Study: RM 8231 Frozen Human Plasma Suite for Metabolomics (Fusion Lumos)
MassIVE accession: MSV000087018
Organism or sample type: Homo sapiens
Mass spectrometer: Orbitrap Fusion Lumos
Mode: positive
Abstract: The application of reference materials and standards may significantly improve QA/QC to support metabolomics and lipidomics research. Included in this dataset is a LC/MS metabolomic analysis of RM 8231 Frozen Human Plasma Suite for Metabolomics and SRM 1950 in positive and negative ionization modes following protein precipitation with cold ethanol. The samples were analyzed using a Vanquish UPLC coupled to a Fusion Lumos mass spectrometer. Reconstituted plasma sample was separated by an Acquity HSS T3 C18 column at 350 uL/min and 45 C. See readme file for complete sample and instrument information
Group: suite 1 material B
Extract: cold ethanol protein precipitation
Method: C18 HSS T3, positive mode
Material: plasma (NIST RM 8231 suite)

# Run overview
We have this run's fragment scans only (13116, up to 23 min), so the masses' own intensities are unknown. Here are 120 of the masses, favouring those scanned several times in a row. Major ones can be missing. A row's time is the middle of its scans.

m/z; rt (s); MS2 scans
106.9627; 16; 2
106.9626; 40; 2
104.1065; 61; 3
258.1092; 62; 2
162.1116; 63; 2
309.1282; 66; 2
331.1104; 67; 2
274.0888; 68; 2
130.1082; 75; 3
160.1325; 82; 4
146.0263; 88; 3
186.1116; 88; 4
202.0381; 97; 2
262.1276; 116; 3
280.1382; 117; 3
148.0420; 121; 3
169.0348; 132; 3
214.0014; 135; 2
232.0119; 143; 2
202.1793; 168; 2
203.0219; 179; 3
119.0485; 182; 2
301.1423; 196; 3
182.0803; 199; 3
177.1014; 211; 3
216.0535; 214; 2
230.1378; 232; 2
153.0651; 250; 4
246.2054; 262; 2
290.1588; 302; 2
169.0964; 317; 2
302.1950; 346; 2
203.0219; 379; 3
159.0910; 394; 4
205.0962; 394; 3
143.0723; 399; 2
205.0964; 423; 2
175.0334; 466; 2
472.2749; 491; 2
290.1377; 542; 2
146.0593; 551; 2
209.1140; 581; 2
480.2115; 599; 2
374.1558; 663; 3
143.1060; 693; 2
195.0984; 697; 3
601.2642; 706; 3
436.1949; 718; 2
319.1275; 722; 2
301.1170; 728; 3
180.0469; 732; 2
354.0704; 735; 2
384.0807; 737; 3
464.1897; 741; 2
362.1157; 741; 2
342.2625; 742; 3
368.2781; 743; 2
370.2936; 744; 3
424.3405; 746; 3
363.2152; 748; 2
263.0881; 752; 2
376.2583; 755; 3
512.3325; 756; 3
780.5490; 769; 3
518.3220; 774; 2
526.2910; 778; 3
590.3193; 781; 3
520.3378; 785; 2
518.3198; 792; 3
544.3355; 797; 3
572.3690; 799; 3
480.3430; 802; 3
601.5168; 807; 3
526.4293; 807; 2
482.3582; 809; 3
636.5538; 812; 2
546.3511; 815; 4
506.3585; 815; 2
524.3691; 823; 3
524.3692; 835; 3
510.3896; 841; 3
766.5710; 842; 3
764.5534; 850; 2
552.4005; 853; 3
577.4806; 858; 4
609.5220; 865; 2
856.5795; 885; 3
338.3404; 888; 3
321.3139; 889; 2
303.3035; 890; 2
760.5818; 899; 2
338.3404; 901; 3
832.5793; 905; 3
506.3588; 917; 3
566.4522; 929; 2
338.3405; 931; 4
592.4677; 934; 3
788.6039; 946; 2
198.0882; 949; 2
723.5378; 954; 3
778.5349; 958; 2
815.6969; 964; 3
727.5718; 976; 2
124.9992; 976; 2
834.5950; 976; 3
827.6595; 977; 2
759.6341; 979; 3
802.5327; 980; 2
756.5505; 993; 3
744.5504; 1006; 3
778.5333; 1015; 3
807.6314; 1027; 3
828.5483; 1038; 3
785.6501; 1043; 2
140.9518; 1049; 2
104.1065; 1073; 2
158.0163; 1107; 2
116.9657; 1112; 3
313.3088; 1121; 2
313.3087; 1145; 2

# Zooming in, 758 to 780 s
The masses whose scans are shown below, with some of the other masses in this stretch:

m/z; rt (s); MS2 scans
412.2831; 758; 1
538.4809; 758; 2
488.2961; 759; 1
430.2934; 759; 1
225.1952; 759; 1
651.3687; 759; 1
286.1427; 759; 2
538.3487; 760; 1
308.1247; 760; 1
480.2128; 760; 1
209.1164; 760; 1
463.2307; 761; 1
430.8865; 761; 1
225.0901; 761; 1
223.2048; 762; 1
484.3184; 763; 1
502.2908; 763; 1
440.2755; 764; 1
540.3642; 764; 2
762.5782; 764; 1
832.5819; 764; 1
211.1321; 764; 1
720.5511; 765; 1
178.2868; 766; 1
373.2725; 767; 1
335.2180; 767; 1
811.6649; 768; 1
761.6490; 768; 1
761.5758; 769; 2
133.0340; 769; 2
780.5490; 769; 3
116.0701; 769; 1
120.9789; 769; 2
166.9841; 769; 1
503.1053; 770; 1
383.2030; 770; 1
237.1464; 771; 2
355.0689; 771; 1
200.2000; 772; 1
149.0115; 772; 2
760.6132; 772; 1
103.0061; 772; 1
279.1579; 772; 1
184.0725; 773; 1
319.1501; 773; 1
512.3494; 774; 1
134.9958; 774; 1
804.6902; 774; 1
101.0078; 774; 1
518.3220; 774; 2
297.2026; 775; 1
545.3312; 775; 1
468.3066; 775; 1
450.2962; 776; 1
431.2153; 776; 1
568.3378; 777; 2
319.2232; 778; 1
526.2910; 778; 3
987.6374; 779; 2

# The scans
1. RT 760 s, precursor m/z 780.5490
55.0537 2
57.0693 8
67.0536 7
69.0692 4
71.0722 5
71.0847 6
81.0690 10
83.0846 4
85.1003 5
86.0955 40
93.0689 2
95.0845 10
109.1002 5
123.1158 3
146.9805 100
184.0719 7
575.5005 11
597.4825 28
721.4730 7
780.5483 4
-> C42H80NNaO8P+; most likely C42H80NO8P as [M+Na]+. No structure assigned. Class: Glycerophospholipids.
Annotated peaks: 780.5483 precursor; 721.4730 C39H71NaO8P+; 575.5005 C37H67O4+; 146.9805 C2H5NaO4P+; 109.1002 C8H13+; 95.0845 C7H11+; 86.0955 C5H12N+; 85.1003 C6H13+; 81.0690 C6H9+; 71.0847 C5H11+; 69.0692 C5H9+; 67.0536 C5H7+; 57.0693 C4H9+

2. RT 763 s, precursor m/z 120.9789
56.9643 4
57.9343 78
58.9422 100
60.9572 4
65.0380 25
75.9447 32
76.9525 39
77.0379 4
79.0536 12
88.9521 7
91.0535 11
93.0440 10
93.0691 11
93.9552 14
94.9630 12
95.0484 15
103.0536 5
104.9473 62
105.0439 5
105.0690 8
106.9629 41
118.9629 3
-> Reads as inorganic or metal-containing ion.

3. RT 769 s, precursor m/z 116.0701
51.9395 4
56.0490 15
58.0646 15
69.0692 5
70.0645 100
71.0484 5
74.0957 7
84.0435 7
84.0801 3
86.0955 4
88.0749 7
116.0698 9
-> Tentatively Proline, O=C(O)C1CCCN1 (C5H9NO2, [M+H]+). Class: Carboxylic acids and derivatives.
Annotated peaks: 116.0698 precursor; 88.0749 C4H10NO+; 84.0435 C4H6NO+; 71.0484 C4H7O+; 70.0645 C4H8N+; 58.0646 C3H8N+; 56.0490 C3H6N+
Chance of each structure for C5H9NO2 [M+H]+: Proline, O=C(O)C1CCCN1 (69%); none of these (31%)

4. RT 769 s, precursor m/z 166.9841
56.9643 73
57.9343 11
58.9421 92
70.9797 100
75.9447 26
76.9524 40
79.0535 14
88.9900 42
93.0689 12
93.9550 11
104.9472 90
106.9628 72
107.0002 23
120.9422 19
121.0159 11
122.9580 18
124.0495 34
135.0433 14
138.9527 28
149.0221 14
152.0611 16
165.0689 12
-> Reads as inorganic or metal-containing ion.

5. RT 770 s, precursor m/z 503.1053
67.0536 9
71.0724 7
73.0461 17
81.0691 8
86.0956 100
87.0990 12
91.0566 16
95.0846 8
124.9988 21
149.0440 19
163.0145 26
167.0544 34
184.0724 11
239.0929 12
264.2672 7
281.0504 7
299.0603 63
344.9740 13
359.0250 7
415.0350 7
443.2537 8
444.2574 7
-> Reads as metal adduct ion.

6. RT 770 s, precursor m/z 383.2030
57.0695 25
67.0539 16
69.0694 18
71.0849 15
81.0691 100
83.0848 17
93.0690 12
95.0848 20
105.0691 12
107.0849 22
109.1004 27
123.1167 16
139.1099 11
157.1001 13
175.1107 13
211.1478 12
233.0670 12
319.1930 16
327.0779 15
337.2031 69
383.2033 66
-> Tentatively Tributyl citrate, CCCCOC(=O)CC(O)(CC(=O)OCCCC)C(=O)OCCCC (C18H32O7, [M+Na]+). This scan alone may not settle the call.
Annotated peaks: 383.2033 precursor; 175.1107 C12H15O+; 157.1001 C12H13+; 139.1099 C9H15O+; 123.1167 C9H15+; 109.1004 C8H13+; 107.0849 C8H11+; 105.0691 C8H9+; 95.0848 C7H11+; 93.0690 C7H9+; 83.0848 C6H11+; 81.0691 C6H9+; 71.0849 C5H11+; 69.0694 C5H9+; 67.0539 C5H7+; 57.0695 C4H9+
Chance of each structure for C18H32O7 [M+Na]+: Tributyl citrate, CCCCOC(=O)CC(O)(CC(=O)OCCCC)C(=O)OCCCC (52%); none of these (48%)

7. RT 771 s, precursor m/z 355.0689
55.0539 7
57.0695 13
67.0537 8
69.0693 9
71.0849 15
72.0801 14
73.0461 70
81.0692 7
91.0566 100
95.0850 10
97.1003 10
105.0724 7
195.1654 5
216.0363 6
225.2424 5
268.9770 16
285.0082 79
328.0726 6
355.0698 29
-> Reads as metal adduct ion.

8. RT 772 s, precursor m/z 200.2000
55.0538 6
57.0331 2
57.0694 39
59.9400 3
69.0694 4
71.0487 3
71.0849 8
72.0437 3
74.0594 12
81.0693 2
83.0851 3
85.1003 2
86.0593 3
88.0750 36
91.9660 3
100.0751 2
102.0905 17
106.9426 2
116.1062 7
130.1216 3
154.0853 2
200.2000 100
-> Likely Dodecanamide, CCCCCCCCCCCC(N)=O or a close isomer (C12H25NO, [M+H]+). Class: Fatty Acyls.
Annotated peaks: 200.2000 precursor; 130.1216 C7H16NO+; 116.1062 C6H14NO+; 102.0905 C5H12NO+; 100.0751 C5H10NO+; 88.0750 C4H10NO+; 86.0593 C4H8NO+; 85.1003 C6H13+; 83.0851 C6H11+; 81.0693 C6H9+; 74.0594 C3H8NO+; 72.0437 C3H6NO+; 71.0849 C5H11+; 71.0487 C4H7O+; 69.0694 C5H9+; 57.0694 C4H9+; 57.0331 C3H5O+; 55.0538 C4H7+

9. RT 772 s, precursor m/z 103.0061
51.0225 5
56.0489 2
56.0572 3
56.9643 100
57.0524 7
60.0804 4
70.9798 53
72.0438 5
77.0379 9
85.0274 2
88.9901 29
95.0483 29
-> Likely calcium adduct ion: CaC2H7O2+.

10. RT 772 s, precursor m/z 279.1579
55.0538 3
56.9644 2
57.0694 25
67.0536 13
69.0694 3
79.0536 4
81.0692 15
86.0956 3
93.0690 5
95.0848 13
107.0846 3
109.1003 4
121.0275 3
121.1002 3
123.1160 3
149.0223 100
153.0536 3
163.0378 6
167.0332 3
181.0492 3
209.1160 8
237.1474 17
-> C16H23O4+; most likely C16H22O4 as [M+H]+. No structure assigned. Class: Benzene and substituted derivatives.
Annotated peaks: 237.1474 C14H21O3+; 209.1160 C12H17O3+; 163.0378 C9H7O3+; 149.0223 C8H5O3+; 109.1003 C8H13+; 95.0848 C7H11+; 93.0690 C7H9+; 81.0692 C6H9+; 67.0536 C5H7+; 57.0694 C4H9+

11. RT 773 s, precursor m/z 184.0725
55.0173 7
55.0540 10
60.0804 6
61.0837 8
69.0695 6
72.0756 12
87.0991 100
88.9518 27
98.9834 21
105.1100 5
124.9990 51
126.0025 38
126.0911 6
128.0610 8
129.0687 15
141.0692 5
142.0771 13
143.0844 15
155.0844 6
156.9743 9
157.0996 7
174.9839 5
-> Composition C5H15NO4P+; not identified further. Some main peaks are unassigned, so the spectrum may be mixed.

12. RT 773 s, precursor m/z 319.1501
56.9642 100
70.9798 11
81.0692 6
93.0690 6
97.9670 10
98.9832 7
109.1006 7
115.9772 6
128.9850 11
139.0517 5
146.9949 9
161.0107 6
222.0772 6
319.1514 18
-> Composition C16H24NaO5+; not identified further. This scan alone may not settle the call.

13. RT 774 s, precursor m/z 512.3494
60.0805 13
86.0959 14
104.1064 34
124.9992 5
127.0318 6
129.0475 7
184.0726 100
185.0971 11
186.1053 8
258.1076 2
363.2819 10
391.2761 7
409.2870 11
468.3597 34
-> Small ions: 104.1064 C5H14NO+, 86.0959 C5H12N+, 60.0805 C3H10N+. Possible markers: 104.1064 (choline).

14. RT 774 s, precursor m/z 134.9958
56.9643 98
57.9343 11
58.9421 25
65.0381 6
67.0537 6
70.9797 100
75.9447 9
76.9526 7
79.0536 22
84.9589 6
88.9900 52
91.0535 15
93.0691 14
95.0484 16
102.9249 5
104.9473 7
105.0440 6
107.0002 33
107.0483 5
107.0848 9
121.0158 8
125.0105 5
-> Likely calcium adduct ion: CaC2H7O4+.

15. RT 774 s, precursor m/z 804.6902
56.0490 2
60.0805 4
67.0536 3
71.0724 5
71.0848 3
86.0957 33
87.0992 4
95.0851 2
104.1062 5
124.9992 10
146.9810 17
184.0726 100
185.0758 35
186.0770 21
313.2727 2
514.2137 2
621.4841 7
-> Small ions: 104.1062 C5H14NO+, 86.0957 C5H12N+.

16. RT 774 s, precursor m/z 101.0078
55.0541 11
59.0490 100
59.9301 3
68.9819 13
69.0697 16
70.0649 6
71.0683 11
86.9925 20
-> Likely magnesium adduct ion: MgC2H5O3+. This scan alone may not settle the call.

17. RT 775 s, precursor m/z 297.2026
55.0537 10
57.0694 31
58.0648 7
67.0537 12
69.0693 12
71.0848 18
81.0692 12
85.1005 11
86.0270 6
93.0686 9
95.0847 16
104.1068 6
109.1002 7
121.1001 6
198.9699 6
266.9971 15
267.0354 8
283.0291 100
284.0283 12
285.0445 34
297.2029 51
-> C15H30NaO4+; most likely C15H30O4 as [M+Na]+. No structure assigned.

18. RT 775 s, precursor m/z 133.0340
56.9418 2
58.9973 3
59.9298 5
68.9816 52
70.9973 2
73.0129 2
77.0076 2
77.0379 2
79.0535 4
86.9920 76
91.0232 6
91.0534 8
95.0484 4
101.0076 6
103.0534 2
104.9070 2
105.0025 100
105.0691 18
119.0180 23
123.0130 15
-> Likely magnesium adduct ion: MgC3H9O4+.

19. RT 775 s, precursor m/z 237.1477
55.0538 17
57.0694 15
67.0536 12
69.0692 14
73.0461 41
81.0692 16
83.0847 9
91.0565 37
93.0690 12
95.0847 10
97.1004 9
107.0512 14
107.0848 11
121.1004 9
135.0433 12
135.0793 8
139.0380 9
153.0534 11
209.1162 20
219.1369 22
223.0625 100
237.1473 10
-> C14H21O3+; most likely C14H20O3 as [M+H]+. No structure assigned.

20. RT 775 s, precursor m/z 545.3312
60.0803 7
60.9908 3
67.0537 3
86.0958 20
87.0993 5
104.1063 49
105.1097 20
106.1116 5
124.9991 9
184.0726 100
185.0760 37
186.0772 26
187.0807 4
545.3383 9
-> Small ions: 104.1063 C5H14NO+, 86.0958 C5H12N+, 60.0803 C3H10N+. Possible markers: 104.1063 (choline). Candidate ion formulas, none certain: C29H45N4O6+, score 0.17.

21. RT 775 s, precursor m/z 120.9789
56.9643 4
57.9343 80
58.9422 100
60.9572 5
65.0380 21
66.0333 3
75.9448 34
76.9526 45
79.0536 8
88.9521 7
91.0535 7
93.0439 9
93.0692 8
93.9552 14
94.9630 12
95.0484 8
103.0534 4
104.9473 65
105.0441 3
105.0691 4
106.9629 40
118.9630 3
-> Reads as inorganic or metal-containing ion.

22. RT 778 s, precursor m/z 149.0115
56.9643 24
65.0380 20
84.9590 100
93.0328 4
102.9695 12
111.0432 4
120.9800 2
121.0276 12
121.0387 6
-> Likely calcium adduct ion: CaC3H9O4+. This scan alone may not settle the call.

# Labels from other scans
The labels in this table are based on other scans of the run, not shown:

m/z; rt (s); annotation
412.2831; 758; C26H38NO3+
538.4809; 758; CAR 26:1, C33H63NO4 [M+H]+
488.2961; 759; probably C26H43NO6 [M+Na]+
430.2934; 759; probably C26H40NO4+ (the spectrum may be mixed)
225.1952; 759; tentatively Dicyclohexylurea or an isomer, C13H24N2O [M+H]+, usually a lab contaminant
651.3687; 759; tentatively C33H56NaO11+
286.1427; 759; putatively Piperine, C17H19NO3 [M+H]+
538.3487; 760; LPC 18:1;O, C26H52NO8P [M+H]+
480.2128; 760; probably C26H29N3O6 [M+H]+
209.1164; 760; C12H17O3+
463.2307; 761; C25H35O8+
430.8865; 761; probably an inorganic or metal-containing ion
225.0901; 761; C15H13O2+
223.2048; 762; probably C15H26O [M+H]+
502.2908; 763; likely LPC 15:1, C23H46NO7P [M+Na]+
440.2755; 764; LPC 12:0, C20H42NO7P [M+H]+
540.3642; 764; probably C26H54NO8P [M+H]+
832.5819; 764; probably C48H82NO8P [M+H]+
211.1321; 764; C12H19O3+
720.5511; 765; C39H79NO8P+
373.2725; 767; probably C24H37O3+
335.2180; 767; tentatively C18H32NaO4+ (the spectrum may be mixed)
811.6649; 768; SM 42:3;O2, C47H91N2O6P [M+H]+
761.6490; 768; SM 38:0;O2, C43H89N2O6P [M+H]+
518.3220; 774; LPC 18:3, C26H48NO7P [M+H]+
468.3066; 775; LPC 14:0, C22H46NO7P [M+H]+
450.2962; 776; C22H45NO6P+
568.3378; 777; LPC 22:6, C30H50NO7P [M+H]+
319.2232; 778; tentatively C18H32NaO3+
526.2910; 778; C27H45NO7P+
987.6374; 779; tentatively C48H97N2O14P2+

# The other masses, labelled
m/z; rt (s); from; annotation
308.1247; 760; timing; probably [M+Na]+ of the molecule that gives 286.1427 (putatively Piperine)
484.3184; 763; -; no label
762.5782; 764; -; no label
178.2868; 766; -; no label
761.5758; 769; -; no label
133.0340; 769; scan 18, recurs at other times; probably a magnesium adduct ion (perhaps background, or a peak's tail)
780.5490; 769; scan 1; probably C42H80NO8P [M+Na]+
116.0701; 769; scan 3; tentatively Proline, C5H9NO2 [M+H]+
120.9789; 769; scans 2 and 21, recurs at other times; probably an inorganic or metal-containing ion (perhaps background, or a peak's tail)
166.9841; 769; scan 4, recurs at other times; probably an inorganic or metal-containing ion (perhaps background, or a peak's tail)
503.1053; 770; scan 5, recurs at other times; probably a metal adduct ion (perhaps background, or a peak's tail)
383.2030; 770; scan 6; tentatively Tributyl citrate, C18H32O7 [M+Na]+, usually a lab contaminant
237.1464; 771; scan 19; probably C14H20O3 [M+H]+
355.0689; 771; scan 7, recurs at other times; probably a metal adduct ion (perhaps background, or a peak's tail)
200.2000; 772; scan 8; likely Dodecanamide or an isomer, C12H25NO [M+H]+, usually a lab contaminant
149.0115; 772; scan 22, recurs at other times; probably a calcium adduct ion (perhaps background, or a peak's tail)
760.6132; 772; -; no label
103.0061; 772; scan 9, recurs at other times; probably a calcium adduct ion (perhaps background, or a peak's tail)
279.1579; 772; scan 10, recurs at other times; probably C16H22O4 [M+H]+ (perhaps background, or a peak's tail)
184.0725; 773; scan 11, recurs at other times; probably C5H15NO4P+ (the spectrum may be mixed) (perhaps background, or a peak's tail)
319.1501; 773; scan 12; probably C16H24NaO5+
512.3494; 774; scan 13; no label
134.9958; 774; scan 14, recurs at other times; probably a calcium adduct ion (perhaps background, or a peak's tail)
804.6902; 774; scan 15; no label
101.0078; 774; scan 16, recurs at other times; probably a magnesium adduct ion (perhaps background, or a peak's tail)
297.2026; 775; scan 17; probably C15H30O4 [M+Na]+
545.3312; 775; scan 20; no label
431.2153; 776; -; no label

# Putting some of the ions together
- At 759 s, 2 masses probably come from one molecule, putatively Piperine (C17H19NO3): 286.1427 [M+H]+ and 308.1247 [M+Na]+.